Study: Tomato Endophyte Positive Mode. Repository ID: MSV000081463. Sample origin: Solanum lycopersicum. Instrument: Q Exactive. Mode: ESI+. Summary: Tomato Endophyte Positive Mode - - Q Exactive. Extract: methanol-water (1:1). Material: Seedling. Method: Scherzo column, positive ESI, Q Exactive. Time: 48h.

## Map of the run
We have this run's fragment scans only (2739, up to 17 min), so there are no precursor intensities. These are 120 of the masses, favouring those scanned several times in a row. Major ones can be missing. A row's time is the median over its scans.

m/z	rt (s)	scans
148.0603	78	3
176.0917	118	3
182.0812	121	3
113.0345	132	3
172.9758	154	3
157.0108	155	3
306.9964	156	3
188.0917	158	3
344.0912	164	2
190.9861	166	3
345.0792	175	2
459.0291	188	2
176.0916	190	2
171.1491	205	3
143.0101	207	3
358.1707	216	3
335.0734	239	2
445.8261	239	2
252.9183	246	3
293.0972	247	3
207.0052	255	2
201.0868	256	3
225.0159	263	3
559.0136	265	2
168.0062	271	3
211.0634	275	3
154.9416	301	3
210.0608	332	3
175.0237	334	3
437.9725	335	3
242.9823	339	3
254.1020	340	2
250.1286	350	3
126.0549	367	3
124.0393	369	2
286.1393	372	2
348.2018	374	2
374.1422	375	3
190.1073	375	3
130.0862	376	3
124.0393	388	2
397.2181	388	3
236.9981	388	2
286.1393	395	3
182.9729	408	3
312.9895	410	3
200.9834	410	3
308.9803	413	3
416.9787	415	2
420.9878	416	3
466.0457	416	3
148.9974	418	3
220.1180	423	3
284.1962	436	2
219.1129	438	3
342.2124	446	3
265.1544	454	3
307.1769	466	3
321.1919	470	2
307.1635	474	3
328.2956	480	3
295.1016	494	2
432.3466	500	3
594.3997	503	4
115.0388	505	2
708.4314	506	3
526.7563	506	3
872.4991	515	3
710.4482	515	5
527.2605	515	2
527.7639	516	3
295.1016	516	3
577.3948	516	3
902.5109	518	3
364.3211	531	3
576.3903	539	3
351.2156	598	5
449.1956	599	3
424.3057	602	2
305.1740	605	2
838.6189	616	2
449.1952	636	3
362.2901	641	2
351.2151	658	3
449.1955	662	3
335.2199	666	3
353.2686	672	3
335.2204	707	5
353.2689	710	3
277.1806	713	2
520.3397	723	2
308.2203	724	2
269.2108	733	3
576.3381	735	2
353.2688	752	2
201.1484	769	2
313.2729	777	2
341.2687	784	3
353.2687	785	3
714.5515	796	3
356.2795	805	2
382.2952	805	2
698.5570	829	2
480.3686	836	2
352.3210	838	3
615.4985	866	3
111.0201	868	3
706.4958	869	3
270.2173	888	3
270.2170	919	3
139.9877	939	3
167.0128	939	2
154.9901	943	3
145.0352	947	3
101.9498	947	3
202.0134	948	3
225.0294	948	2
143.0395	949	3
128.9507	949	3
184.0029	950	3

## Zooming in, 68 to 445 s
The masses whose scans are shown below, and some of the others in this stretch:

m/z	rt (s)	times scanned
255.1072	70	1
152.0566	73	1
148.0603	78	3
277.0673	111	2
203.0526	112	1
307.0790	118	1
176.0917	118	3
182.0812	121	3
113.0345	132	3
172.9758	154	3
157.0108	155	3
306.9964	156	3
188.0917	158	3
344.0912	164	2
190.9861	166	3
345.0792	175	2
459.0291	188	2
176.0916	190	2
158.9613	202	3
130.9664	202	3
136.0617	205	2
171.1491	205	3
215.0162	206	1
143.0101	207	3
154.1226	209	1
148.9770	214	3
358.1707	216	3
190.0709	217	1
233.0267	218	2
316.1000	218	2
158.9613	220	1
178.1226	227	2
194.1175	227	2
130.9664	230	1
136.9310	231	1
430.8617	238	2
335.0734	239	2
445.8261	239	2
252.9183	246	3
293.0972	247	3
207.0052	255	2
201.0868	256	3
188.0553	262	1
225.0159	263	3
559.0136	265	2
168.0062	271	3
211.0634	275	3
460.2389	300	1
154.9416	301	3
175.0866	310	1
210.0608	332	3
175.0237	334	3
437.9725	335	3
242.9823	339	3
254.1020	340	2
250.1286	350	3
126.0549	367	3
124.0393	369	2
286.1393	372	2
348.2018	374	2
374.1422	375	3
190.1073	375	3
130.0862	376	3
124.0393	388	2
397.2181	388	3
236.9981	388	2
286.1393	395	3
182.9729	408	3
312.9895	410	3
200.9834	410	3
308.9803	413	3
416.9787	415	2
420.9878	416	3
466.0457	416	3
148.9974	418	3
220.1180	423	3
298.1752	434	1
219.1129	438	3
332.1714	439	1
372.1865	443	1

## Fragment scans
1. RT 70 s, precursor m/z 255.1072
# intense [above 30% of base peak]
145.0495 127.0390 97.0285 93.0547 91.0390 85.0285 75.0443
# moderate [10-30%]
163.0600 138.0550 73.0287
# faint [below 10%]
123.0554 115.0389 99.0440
Ion formula C9H19O8+; adduct and structure open. Confidence 1.00.
Fragment ions: 73.0287 = C3H5O2+; 75.0443 = C3H7O2+; 85.0285 = C4H5O2+; 91.0390 = C3H7O3+; 93.0547 = C3H9O3+; 97.0285 = C5H5O2+; 99.0440 = C5H7O2+; 115.0389 = C5H7O3+; 127.0390 = C6H7O3+; 145.0495 = C6H9O4+; 163.0600 = C6H11O5+ (C3H8O3 lost)

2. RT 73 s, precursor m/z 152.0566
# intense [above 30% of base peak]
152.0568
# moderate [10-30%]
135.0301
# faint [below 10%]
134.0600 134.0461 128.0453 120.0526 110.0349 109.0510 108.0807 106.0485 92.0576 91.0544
Ion formula C5H6N5O+; adduct and structure open. Confidence 1.00. Class: Imidazopyrimidines.
Fragment ions: 109.0510 = C4H5N4+ (HNCO lost); 110.0349 = C4H4N3O+ (CH2N2 lost); 134.0461 = C5H4N5+ (H2O lost); 135.0301 = C5H3N4O+ (NH3 lost); 152.0568 = C5H6N5O+ (precursor)

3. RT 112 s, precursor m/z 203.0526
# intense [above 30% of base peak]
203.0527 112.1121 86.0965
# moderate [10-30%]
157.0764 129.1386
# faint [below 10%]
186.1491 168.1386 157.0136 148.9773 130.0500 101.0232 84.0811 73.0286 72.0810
By mass alone: 157.0764 C10H9N2+, 157.0136 C6H5O5+, 130.0500 C5H8NO3+, 73.0286 C3H5O2+.

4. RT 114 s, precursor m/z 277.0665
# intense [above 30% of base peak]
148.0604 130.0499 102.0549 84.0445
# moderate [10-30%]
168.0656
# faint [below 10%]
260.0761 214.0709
Ranked ion formulas (unconfirmed): C9H13N2O8+, score 0.90. If right, neutral C9H12N2O8, [M+H]+. If C9H13N2O8+: assigned product ions: 168.0656 C8H10NO3+, 148.0604 C5H10NO4+, 130.0499 C5H8NO3+, 102.0549 C4H8NO2+, 84.0445 C4H6NO+.

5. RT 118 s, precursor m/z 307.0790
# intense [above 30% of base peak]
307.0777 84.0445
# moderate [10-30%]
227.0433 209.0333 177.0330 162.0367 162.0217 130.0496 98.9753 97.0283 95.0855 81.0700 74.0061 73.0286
By mass alone: 130.0496 C5H8NO3+, 97.0283 C5H5O2+, 95.0855 C7H11+, 84.0445 C4H6NO+, 81.0700 C6H9+, 73.0286 C3H5O2+. Commonly read as 84.0445 (glutamate or glutamine fragment), though other structures fit.

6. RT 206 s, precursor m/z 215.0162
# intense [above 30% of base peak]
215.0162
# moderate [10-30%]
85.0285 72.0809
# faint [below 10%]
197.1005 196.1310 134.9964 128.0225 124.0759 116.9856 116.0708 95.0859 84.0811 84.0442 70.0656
By mass alone: 85.0285 C4H5O2+.

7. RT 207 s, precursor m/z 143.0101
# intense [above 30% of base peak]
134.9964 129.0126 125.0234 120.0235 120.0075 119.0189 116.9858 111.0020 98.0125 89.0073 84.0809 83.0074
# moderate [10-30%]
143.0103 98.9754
No confident match or formula.

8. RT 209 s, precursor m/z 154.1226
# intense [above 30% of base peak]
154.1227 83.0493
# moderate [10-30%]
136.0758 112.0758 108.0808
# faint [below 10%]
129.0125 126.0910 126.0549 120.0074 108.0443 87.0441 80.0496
Ion formula C9H16NO+; adduct and structure open. Confidence 0.98.
Fragment ions: 80.0496 = C5H6N+ (C4H10O lost); 83.0493 = C5H7O+ (C4H9N lost); 108.0808 = C7H10N+ (C2H6O lost); 112.0758 = C6H10NO+ (C3H6 lost); 126.0910 = C7H12NO+ (C2H4 lost); 154.1227 = C9H16NO+ (precursor)

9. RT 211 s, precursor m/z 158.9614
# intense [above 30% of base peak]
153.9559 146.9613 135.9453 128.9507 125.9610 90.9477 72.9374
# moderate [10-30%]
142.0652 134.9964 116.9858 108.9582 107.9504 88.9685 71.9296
Likely salt cluster ion. Confidence 0.80.

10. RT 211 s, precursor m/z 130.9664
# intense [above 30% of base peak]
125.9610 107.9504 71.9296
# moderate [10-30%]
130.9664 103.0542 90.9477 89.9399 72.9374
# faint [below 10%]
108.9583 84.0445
Likely inorganic or metal-containing ion. Confidence 0.80.

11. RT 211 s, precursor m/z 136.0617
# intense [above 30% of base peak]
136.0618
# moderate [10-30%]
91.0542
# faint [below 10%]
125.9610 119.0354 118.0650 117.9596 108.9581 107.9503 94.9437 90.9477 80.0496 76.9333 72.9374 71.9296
Ion formula probably C5H6N5+.

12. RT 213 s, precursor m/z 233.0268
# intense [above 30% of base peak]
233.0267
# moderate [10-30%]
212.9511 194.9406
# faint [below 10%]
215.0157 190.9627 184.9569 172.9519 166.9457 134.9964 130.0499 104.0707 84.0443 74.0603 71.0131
Ion formula probably C6H10NaO8+.

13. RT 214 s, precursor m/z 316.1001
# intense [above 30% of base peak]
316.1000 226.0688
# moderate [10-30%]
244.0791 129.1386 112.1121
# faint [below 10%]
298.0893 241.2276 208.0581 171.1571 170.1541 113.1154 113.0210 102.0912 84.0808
[M+Na]+ of C11H19NO8, probably N-Acetylmuramic Acid, CC(=O)NC1C(O)OC(CO)C(O)C1OC(C)C(=O)O. Confidence 0.79. Class: Organooxygen compounds.
Possible structures for C11H19NO8 [M+Na]+ (probability): N-Acetylmuramic Acid, CC(=O)NC1C(O)OC(CO)C(O)C1OC(C)C(=O)O, p=88%; something else, p=12%
Fragment ions: 84.0808 = C5H10N+; 102.0912 = C5H12NO+; 112.1121 = C7H14N+; 113.0210 = C3H6NaO3+; 208.0581 = C8H11NNaO4+; 226.0688 = C8H13NNaO5+ (C3H6O3 lost); 244.0791 = C8H15NNaO6+ (C3H4O2 lost); 298.0893 = C11H17NNaO7+ (H2O lost); 316.1000 = C11H19NNaO8+ (precursor)

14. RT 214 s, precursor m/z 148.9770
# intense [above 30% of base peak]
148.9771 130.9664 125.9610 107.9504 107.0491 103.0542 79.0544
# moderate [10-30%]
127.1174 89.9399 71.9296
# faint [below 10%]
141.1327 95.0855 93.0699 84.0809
Probably not a sample metabolite as such: iron adduct ion, FeC2H7NO3+. Confidence 0.97.

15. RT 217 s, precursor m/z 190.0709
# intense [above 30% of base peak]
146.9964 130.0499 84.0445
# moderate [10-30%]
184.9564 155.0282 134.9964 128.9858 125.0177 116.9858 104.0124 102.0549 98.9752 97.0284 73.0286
[M+H]+ of C7H11NO5; best candidate, uncertain: N-acetyl-dl-glutamic acid, CC(=O)NC(CCC(=O)O)C(=O)O. Confidence 0.59. Class: Carboxylic acids and derivatives.
Possible structures for C7H11NO5 [M+H]+ (probability): N-acetyl-dl-glutamic acid, CC(=O)NC(CCC(=O)O)C(=O)O, p=59%; something else, p=41%
Fragment ions: 73.0286 = C3H5O2+; 84.0445 = C4H6NO+; 97.0284 = C5H5O2+ (C2H7NO3 lost); 102.0549 = C4H8NO2+ (C3H4O3 lost); 130.0499 = C5H8NO3+ (C2H4O2 lost)

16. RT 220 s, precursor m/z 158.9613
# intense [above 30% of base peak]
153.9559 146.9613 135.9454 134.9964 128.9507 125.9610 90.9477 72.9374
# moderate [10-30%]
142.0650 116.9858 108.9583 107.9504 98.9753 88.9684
Likely salt cluster ion. Confidence 0.80.

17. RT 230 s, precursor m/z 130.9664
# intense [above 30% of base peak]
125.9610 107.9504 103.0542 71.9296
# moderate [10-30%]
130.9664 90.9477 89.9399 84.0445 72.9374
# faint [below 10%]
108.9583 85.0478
Likely inorganic or metal-containing ion. Confidence 0.80.

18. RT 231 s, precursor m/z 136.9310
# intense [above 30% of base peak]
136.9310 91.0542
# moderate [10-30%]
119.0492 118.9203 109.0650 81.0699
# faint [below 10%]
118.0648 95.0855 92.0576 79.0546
Mass differences fit H2O to 118.9203.

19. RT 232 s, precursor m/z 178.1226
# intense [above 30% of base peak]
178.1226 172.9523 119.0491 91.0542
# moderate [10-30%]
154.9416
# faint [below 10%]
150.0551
Ion formula probably C11H16NO+.

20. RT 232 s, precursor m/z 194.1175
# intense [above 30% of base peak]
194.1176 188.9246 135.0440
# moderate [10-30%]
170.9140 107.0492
[M]+ of C11H16NO2; best candidate, uncertain: (4-carboxyphenyl)methyl-trimethylazanium, C[N+](C)(C)Cc1ccc(C(=O)O)cc1. Confidence 0.53.
Possible structures for C11H16NO2 [M]+ (probability): (4-carboxyphenyl)methyl-trimethylazanium, C[N+](C)(C)Cc1ccc(C(=O)O)cc1, p=53%; (3-carboxyphenyl)methyl-trimethylazanium, C[N+](C)(C)Cc1cccc(C(=O)O)c1, p=3%; something else, p=44%
Fragment ions: 107.0492 = C7H7O+ (C4H9NO lost); 135.0440 = C8H7O2+ (C3H9N lost); 194.1176 = C11H16NO2+ (precursor)

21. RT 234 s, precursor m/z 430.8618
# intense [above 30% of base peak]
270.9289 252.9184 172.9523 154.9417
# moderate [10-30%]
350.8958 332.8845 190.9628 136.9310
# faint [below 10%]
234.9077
Likely inorganic or metal-containing ion. Confidence 0.80.

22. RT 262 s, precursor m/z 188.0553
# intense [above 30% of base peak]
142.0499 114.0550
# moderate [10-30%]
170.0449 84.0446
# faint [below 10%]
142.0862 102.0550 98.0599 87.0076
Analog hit: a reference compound | O=C(O)CCCC(C(=O)O)N1CC(O)CC1C(=O)O | [M+H]+ | delta -88.0524 | -C4H8O2. Likely C7H9NO5, observed as [M+H]+. The formula is firmer than the structure.
Fragment ions: 114.0550 = C5H8NO2+ (C2H2O3 lost); 142.0499 = C6H8NO3+ (CH2O2 lost); 170.0449 = C7H8NO4+ (H2O lost)

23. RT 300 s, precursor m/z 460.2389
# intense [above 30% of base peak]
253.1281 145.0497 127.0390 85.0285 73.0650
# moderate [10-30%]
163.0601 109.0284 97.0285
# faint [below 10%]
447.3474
C18H38NO12+; most likely C18H34O12 as [M+NH4]+. No structure assigned. Confidence 0.98.
Fragment ions: 73.0650 = C4H9O+; 85.0285 = C4H5O2+; 97.0285 = C5H5O2+; 109.0284 = C6H5O2+; 127.0390 = C6H7O3+; 145.0497 = C6H9O4+; 163.0601 = C6H11O5+; 253.1281 = C10H21O7+

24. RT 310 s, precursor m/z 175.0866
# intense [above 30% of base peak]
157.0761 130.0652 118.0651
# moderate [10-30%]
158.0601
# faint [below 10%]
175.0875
C10H11N2O+; most likely C10H10N2O as [M+H]+. No structure assigned. Confidence 1.00.
Possible structures for C10H10N2O [M+H]+ (probability): 2-amino-1-(1H-indol-3-yl)ethanone, NCC(=O)c1c[nH]c2ccccc12, p=33%; something else, p=67%
Fragment ions: 118.0651 = C8H8N+ (C2H3NO lost); 130.0652 = C9H8N+ (CH3NO lost); 157.0761 = C10H9N2+ (H2O lost); 158.0601 = C10H8NO+ (NH3 lost); 175.0875 = C10H11N2O+ (precursor)

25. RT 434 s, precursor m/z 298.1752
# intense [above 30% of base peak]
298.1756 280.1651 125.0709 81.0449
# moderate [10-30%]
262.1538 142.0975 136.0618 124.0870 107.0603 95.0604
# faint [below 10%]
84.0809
C14H24N3O4+; most likely C14H23N3O4 as [M+H]+. No structure assigned. Confidence 0.85.
Possible structures for C14H23N3O4 [M+H]+ (probability): O=C(O)CCCCCCC(=O)NC(CO)Cc1cnc[nH]1 (in silico), p=17%; something else, p=83%
Fragment ions: 81.0449 = C4H5N2+; 84.0809 = C5H10N+; 95.0604 = C5H7N2+; 107.0603 = C6H7N2+; 124.0870 = C6H10N3+; 125.0709 = C6H9N2O+; 142.0975 = C6H12N3O+; 280.1651 = C14H22N3O3+ (H2O lost); 298.1756 = C14H24N3O4+ (precursor)

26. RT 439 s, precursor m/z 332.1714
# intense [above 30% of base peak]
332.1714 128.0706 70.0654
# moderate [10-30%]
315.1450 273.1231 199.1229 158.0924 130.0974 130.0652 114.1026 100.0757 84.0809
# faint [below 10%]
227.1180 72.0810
Ion formula probably C16H22N5O3+. Confidence 0.70. Class: Carboxylic acids and derivatives.
Fragment ions: 70.0654 = C4H8N+; 72.0810 = C4H10N+; 84.0809 = C5H10N+; 100.0757 = C5H10NO+; 114.1026 = C5H12N3+; 128.0706 = C6H10NO2+; 130.0652 = C9H8N+; 130.0974 = C5H12N3O+; 158.0924 = C6H12N3O2+; 199.1229 = C13H15N2+; 227.1180 = C14H15N2O+; 273.1231 = C15H17N2O3+ (CH5N3 lost); 315.1450 = C16H19N4O3+ (NH3 lost); 332.1714 = C16H22N5O3+ (precursor)

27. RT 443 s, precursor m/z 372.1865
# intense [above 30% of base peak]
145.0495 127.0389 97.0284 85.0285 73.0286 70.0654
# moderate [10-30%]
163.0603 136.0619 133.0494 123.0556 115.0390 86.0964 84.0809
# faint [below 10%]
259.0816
Ion formula C14H30NO10+; adduct and structure open. Confidence 1.00. Class: Organooxygen compounds.
Fragment ions: 73.0286 = C3H5O2+; 85.0285 = C4H5O2+; 97.0284 = C5H5O2+; 115.0390 = C5H7O3+; 127.0389 = C6H7O3+; 133.0494 = C5H9O4+; 145.0495 = C6H9O4+; 163.0603 = C6H11O5+; 259.0816 = C11H15O7+

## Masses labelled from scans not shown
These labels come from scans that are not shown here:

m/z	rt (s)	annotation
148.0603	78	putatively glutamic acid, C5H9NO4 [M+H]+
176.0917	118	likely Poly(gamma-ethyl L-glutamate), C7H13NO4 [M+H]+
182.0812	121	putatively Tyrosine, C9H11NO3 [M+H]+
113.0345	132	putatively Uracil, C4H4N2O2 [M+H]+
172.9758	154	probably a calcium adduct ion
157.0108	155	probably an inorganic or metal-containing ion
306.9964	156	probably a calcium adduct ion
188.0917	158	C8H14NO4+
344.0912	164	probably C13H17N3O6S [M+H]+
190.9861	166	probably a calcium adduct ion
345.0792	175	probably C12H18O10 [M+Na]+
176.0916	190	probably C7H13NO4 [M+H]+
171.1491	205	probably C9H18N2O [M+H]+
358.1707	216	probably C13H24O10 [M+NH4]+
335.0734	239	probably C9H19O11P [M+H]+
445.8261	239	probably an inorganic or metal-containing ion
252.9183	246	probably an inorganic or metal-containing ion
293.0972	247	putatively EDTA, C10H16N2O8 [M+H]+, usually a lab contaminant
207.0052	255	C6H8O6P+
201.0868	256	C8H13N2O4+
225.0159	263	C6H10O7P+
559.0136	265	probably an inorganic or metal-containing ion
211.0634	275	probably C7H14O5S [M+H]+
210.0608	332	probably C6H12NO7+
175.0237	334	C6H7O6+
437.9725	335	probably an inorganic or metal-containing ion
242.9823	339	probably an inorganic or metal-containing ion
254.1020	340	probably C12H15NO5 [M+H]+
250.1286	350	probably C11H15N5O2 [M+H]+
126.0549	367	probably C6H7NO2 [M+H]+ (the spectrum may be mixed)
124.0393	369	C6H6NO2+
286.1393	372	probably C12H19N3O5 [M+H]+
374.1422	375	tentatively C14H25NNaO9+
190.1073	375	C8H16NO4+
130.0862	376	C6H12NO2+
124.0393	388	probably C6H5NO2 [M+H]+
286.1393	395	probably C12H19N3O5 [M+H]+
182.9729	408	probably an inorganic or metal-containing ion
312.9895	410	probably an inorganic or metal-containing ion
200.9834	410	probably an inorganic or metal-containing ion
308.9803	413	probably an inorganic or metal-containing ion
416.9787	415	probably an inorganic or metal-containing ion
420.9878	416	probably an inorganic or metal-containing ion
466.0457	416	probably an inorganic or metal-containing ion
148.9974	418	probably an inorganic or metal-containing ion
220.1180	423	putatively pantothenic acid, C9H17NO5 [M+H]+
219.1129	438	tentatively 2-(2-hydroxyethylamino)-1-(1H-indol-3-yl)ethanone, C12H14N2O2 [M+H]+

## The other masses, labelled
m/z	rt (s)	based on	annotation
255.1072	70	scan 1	C9H19O8+
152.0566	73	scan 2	C5H6N5O+
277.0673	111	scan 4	unlabelled
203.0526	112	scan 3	unlabelled
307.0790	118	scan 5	unlabelled
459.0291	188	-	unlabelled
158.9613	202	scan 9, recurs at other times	probably a salt cluster ion (perhaps background, or a peak's tail)
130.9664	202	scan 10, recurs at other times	probably an inorganic or metal-containing ion (perhaps background, or a peak's tail)
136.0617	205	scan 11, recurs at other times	tentatively C5H6N5+ (perhaps background, or a peak's tail)
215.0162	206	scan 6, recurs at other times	unlabelled (perhaps background, or a peak's tail)
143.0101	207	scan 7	unlabelled
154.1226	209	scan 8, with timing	probably [M+H-NH3]+ of the molecule that gives 171.1491 (C9H18N2O)
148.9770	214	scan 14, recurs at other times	probably an iron adduct ion (perhaps background, or a peak's tail)
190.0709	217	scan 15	tentatively N-acetyl-dl-glutamic acid, C7H11NO5 [M+H]+
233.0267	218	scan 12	tentatively C6H10NaO8+
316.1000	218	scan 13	likely N-Acetylmuramic Acid, C11H19NO8 [M+Na]+
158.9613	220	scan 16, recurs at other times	probably a salt cluster ion (perhaps background, or a peak's tail)
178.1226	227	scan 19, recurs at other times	tentatively C11H16NO+ (perhaps background, or a peak's tail)
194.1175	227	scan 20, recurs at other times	tentatively (4-carboxyphenyl)methyl-trimethylazanium, C11H16NO2 [M]+, usually a lab contaminant (perhaps background, or a peak's tail)
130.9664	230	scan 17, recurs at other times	probably an inorganic or metal-containing ion (perhaps background, or a peak's tail)
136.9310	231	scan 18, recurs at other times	unlabelled (perhaps background, or a peak's tail)
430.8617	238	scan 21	probably an inorganic or metal-containing ion
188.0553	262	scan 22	probably C7H9NO5 [M+H]+
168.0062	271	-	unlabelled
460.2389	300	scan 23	probably C18H34O12 [M+NH4]+
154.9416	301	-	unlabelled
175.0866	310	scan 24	probably C10H10N2O [M+H]+
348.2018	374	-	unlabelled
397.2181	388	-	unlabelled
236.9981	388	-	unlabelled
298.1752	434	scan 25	probably C14H23N3O4 [M+H]+
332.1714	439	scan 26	tentatively C16H22N5O3+
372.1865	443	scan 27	C14H30NO10+

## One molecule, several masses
- At 205 s, 2 masses probably come from one molecule, C9H18N2O: 171.1491 [M+H]+ and 154.1226 [M+H-NH3]+.